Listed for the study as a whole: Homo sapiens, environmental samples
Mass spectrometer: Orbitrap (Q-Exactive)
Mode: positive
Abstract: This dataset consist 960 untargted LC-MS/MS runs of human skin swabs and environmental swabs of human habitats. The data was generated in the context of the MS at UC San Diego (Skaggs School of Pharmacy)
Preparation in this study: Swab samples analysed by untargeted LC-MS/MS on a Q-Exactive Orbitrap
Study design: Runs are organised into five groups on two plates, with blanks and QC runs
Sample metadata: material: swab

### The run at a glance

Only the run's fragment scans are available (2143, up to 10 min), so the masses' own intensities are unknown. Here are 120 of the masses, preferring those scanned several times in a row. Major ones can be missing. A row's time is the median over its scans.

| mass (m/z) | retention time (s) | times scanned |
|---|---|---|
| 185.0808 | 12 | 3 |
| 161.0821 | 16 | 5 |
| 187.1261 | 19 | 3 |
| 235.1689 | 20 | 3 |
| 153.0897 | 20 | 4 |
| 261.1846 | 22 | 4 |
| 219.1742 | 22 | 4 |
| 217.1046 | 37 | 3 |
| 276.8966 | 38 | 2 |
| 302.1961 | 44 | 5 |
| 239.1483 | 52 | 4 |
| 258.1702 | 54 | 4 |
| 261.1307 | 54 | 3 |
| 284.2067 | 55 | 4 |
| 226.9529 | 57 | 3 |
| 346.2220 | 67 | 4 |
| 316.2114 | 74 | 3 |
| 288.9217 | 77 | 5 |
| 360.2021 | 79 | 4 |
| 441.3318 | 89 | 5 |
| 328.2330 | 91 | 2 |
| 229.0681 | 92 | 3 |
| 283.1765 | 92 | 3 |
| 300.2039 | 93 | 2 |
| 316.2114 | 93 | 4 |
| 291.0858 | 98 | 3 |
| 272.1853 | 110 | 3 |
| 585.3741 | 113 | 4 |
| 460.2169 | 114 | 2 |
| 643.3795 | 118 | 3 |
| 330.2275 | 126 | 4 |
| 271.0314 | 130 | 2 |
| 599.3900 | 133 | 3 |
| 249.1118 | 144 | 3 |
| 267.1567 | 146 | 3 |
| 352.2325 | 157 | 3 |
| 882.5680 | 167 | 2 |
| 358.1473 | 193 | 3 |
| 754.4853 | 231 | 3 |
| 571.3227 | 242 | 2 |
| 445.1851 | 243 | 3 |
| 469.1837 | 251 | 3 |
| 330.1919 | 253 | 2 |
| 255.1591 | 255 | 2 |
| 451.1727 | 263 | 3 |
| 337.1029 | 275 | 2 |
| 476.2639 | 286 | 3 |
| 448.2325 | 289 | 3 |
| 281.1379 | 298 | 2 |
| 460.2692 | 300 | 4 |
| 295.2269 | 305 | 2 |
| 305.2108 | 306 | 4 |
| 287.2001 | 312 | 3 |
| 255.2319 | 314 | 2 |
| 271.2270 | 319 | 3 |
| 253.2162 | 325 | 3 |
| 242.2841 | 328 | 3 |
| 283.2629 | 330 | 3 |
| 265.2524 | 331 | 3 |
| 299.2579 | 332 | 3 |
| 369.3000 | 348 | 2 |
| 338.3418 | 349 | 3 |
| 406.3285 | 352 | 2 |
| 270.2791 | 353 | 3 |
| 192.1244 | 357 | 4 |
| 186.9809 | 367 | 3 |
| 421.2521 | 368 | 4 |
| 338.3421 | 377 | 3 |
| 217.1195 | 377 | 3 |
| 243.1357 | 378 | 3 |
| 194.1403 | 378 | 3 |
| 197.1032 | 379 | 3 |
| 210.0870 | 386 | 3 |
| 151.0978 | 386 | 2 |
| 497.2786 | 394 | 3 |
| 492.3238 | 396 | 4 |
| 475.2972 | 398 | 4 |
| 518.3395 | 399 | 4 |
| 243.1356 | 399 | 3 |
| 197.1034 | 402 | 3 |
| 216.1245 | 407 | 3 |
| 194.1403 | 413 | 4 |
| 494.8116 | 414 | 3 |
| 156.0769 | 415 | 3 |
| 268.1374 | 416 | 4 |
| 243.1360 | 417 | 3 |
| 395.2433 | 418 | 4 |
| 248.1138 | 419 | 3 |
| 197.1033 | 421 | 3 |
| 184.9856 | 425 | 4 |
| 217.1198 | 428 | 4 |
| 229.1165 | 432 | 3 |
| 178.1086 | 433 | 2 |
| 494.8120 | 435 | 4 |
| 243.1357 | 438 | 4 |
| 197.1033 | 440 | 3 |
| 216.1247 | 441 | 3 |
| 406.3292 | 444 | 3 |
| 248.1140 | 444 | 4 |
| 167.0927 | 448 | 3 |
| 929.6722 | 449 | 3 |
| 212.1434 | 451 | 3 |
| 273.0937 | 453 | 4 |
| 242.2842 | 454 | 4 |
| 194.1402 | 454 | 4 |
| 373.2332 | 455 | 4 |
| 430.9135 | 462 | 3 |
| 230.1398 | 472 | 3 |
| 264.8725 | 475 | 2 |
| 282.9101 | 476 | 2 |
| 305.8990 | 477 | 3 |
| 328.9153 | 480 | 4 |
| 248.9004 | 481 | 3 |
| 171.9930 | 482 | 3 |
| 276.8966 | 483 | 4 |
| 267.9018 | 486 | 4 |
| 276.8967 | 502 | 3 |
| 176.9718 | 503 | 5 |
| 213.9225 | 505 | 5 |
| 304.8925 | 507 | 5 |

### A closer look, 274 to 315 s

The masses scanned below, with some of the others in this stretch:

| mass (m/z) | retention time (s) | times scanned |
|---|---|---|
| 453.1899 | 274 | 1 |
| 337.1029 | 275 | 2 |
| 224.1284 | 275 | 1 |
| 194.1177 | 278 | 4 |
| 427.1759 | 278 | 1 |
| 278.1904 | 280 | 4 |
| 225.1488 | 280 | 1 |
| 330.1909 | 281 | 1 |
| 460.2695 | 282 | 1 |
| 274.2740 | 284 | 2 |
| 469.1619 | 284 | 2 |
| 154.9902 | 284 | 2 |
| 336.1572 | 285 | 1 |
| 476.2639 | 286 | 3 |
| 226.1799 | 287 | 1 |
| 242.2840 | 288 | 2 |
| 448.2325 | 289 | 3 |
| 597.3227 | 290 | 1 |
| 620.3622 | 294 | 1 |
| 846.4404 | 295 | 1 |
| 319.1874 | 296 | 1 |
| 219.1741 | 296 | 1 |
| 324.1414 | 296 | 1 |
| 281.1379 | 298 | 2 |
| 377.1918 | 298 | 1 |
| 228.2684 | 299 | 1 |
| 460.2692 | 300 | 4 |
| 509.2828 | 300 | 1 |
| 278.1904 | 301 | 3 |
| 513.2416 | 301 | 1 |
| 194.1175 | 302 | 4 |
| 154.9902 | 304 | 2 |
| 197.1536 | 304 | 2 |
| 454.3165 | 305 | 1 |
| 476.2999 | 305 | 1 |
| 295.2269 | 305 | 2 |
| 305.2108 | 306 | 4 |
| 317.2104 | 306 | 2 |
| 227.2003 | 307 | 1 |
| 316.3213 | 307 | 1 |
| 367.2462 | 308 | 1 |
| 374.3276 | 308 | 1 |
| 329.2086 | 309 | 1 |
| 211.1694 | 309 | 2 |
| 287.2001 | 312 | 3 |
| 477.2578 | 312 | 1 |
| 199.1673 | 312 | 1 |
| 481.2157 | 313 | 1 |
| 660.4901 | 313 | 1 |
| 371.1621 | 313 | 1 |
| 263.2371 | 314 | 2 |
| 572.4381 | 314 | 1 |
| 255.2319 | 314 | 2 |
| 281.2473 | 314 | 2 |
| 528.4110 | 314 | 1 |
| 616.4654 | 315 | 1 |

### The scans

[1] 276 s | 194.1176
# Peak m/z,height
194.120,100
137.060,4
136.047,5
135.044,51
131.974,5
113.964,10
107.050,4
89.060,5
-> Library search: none. Formula candidates: C11H16NO2+, score 0.25. Neutral losses: C3H9N to 135.044. Fragments with one fitting formula: 107.050 C7H7O+, 89.060 C4H9O2+.

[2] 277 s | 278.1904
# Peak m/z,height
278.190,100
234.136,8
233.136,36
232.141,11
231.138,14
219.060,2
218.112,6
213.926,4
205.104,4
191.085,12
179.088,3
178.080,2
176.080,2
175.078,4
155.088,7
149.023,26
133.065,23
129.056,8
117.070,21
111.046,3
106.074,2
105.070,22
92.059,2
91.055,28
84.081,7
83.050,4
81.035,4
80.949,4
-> Composition C20H24N+; not identified further. A better scan would help confirm this.

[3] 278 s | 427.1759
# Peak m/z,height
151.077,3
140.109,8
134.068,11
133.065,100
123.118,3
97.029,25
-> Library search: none. Formula: undetermined. Fragments with one fitting formula: 133.065 C9H9O+, 97.029 C5H5O2+.

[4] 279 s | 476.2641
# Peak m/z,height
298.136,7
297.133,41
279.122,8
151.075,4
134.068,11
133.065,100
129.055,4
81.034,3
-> Ion formula probably C26H38NO7+. Estimated probability 0.52.

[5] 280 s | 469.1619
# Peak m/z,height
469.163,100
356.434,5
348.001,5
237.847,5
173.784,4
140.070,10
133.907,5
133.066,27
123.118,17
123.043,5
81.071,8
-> Ion formula probably C24H30KO7+. This ion alone may not settle the call.

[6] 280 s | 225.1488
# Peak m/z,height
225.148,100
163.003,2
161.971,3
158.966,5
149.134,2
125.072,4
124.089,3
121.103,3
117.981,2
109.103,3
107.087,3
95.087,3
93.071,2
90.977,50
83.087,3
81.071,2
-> Ion formula probably C13H21O3+. A better scan would help confirm this.

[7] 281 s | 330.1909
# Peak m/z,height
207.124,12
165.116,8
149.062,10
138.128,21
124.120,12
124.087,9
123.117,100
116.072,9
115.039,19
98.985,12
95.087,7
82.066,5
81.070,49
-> Peaks explained: 123.117 C9H15+, 81.070 C6H9+. Likely formula C16H27NO6 ([M+H]+, ion C16H28NO6+). Estimated probability 0.97. Class: Fatty Acyls.

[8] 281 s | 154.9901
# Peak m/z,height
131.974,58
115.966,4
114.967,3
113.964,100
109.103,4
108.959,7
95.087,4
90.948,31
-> Reads as iron adduct ion (FeC4H7N2O+). Estimated probability 0.92.

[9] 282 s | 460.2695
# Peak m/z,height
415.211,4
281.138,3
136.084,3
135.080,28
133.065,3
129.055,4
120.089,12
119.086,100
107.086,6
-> Ion formula probably C25H35N5NaO2+. A better scan would help confirm this. Estimated probability 0.68.

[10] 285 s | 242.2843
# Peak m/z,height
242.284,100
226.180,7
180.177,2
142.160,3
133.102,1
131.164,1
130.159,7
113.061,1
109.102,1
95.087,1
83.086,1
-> Ion formula probably C16H36N+.

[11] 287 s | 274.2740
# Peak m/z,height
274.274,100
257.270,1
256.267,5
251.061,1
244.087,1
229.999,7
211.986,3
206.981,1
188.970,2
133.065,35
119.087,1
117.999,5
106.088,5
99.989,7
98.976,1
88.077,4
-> Composition C16H36NO2+; not identified further.

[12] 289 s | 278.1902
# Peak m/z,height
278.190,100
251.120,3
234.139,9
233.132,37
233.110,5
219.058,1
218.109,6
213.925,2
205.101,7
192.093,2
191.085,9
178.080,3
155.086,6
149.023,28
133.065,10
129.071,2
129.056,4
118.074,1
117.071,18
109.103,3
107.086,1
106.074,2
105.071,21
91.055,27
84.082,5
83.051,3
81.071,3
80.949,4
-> Composition C20H24N+; not identified further. A better scan would help confirm this.

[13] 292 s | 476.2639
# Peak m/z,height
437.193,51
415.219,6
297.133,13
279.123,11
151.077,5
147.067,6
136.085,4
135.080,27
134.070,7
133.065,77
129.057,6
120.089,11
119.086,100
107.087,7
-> Ion formula probably C26H38NO7+. This ion alone may not settle the call. Estimated probability 0.59.

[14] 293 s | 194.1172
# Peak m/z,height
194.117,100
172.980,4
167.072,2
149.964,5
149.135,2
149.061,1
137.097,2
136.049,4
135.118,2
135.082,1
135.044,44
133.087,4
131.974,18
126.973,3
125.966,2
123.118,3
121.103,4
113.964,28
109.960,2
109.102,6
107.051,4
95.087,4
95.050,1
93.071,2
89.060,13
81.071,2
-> Composition C11H16NO2+; not identified further. A better scan would help confirm this. Estimated probability 0.97.

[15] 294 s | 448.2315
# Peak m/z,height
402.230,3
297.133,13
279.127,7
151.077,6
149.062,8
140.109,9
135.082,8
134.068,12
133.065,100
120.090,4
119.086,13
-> Likely formula C24H30O7 ([M+NH4]+, ion C24H34NO7+). A better scan would help confirm this. Estimated probability 0.72.

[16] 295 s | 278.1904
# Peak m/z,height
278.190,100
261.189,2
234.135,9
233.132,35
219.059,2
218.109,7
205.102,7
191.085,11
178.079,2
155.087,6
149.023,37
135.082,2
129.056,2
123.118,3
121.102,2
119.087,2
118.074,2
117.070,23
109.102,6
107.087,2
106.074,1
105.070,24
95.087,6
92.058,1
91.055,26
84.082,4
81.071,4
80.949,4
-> Composition C20H24N+; not identified further. Estimated probability 1.00. Class: Dibenzocycloheptenes.

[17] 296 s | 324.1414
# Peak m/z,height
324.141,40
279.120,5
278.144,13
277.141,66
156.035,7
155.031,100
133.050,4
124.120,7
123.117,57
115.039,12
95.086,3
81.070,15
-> Likely formula C14H23NO6 ([M+Na]+, ion C14H23NNaO6+). Estimated probability 0.97. Class: Fatty Acyls.

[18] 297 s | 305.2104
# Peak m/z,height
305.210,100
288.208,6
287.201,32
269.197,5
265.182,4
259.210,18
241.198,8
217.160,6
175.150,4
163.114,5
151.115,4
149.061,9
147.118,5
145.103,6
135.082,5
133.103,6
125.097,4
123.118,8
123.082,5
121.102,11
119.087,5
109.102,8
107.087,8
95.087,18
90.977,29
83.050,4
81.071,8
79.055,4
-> Ion formula probably C19H29O3+. Estimated probability 0.56.

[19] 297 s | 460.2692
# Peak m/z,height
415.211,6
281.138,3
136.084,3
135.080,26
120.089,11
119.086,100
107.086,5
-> Ion formula probably C26H38NO6+. A better scan would help confirm this. Estimated probability 0.86.

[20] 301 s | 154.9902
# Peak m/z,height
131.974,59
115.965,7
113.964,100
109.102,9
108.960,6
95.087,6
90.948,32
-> Reads as iron adduct ion (FeC4H7N2O+). Estimated probability 0.92.

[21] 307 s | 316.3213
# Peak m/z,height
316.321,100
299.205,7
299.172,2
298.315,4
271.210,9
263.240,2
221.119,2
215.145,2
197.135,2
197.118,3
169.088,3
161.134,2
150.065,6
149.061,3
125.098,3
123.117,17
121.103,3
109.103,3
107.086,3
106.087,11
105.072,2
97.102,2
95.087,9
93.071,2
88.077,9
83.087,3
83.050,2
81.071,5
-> Assigned product ions: 123.117 C9H15+, 107.086 C8H11+, 106.087 C4H12NO2+, 81.071 C6H9+. Ion formula probably C19H42NO2+.

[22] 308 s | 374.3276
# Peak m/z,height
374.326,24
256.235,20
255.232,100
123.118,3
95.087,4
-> [M]+ of C21H44NO4; a weak lead is bis(2-hydroxyethyl)-methyl-(2-tetradecanoyloxyethyl)azanium, CCCCCCCCCCCCCC(=O)OCC[N+](C)(CCO)CCO or something close to it. A better scan would help confirm this. Estimated probability 0.50.

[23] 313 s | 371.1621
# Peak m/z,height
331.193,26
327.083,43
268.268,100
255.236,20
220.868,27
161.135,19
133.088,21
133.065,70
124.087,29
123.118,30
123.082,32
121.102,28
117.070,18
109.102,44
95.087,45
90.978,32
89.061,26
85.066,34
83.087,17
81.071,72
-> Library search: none. Formula: undetermined. Fragments with one fitting formula: 124.087 C6H10N3+, 117.070 C9H9+.

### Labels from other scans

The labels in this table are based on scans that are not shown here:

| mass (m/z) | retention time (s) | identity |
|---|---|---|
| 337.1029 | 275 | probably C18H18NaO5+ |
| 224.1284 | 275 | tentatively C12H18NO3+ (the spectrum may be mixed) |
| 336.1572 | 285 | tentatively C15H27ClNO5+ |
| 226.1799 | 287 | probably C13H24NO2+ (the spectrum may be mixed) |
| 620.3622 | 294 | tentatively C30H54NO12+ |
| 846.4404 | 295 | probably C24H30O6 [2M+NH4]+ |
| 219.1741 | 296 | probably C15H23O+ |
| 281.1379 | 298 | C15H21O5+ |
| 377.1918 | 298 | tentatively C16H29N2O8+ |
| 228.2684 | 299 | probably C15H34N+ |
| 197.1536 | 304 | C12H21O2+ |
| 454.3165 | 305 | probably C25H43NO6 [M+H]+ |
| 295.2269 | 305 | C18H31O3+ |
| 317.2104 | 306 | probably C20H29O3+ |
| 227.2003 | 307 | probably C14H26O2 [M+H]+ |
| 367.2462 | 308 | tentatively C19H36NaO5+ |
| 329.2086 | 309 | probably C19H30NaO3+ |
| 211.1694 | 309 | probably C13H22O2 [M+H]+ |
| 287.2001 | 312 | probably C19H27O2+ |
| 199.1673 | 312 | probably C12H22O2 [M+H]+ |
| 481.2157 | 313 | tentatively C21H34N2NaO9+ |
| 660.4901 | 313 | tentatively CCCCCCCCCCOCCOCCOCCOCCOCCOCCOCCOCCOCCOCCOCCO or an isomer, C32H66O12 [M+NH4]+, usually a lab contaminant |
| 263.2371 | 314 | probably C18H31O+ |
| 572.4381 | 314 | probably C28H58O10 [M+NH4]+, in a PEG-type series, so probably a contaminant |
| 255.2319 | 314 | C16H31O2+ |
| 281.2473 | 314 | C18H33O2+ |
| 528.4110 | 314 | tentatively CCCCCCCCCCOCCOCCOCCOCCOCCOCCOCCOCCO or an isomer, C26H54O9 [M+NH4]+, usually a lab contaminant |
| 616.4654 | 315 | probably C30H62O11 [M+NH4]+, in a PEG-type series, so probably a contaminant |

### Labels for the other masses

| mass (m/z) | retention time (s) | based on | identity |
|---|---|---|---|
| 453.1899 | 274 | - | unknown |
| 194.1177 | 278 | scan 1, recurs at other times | unknown (perhaps background, or a peak's tail) |
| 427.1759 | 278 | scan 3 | unknown |
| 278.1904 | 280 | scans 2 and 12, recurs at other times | probably C20H24N+ (perhaps background, or a peak's tail) |
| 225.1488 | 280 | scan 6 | tentatively C13H21O3+ |
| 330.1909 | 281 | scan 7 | probably C16H27NO6 [M+H]+ |
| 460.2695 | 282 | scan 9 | tentatively C25H35N5NaO2+ |
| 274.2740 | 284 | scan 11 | probably C16H36NO2+ |
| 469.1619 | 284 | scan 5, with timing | probably [M+K]+ of the molecule that gives 448.2325 (C24H30O7) |
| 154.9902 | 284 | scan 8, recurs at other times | probably an iron adduct ion (perhaps background, or a peak's tail) |
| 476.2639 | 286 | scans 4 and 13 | tentatively C26H38NO7+ |
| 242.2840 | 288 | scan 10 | tentatively C16H36N+ |
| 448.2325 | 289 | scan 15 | probably C24H30O7 [M+NH4]+ |
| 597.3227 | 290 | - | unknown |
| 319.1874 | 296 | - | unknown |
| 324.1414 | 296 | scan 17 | probably C14H23NO6 [M+Na]+ |
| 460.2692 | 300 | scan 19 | tentatively C26H38NO6+ |
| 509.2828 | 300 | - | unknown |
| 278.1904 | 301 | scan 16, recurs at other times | C20H24N+ (perhaps background, or a peak's tail) |
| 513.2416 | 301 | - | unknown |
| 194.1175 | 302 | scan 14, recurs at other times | probably C11H16NO2+ (perhaps background, or a peak's tail) |
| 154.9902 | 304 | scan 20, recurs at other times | probably an iron adduct ion (perhaps background, or a peak's tail) |
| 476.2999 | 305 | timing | probably [M+Na]+ of the molecule that gives 454.3165 (C25H43NO6) |
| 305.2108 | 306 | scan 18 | tentatively C19H29O3+ |
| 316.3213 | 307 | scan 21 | tentatively C19H42NO2+ |
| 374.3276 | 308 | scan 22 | tentatively bis(2-hydroxyethyl)-methyl-(2-tetradecanoyloxyethyl)azanium or an isomer, C21H44NO4 [M]+, usually a lab contaminant |
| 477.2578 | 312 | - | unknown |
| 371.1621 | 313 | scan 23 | unknown |

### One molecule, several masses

- At 289 s, 2 masses probably come from one molecule, C24H30O7: 448.2325 [M+NH4]+ and 469.1619 [M+K]+.
- At 305 s, 2 masses probably come from one molecule, C25H43NO6: 454.3165 [M+H]+ and 476.2999 [M+Na]+.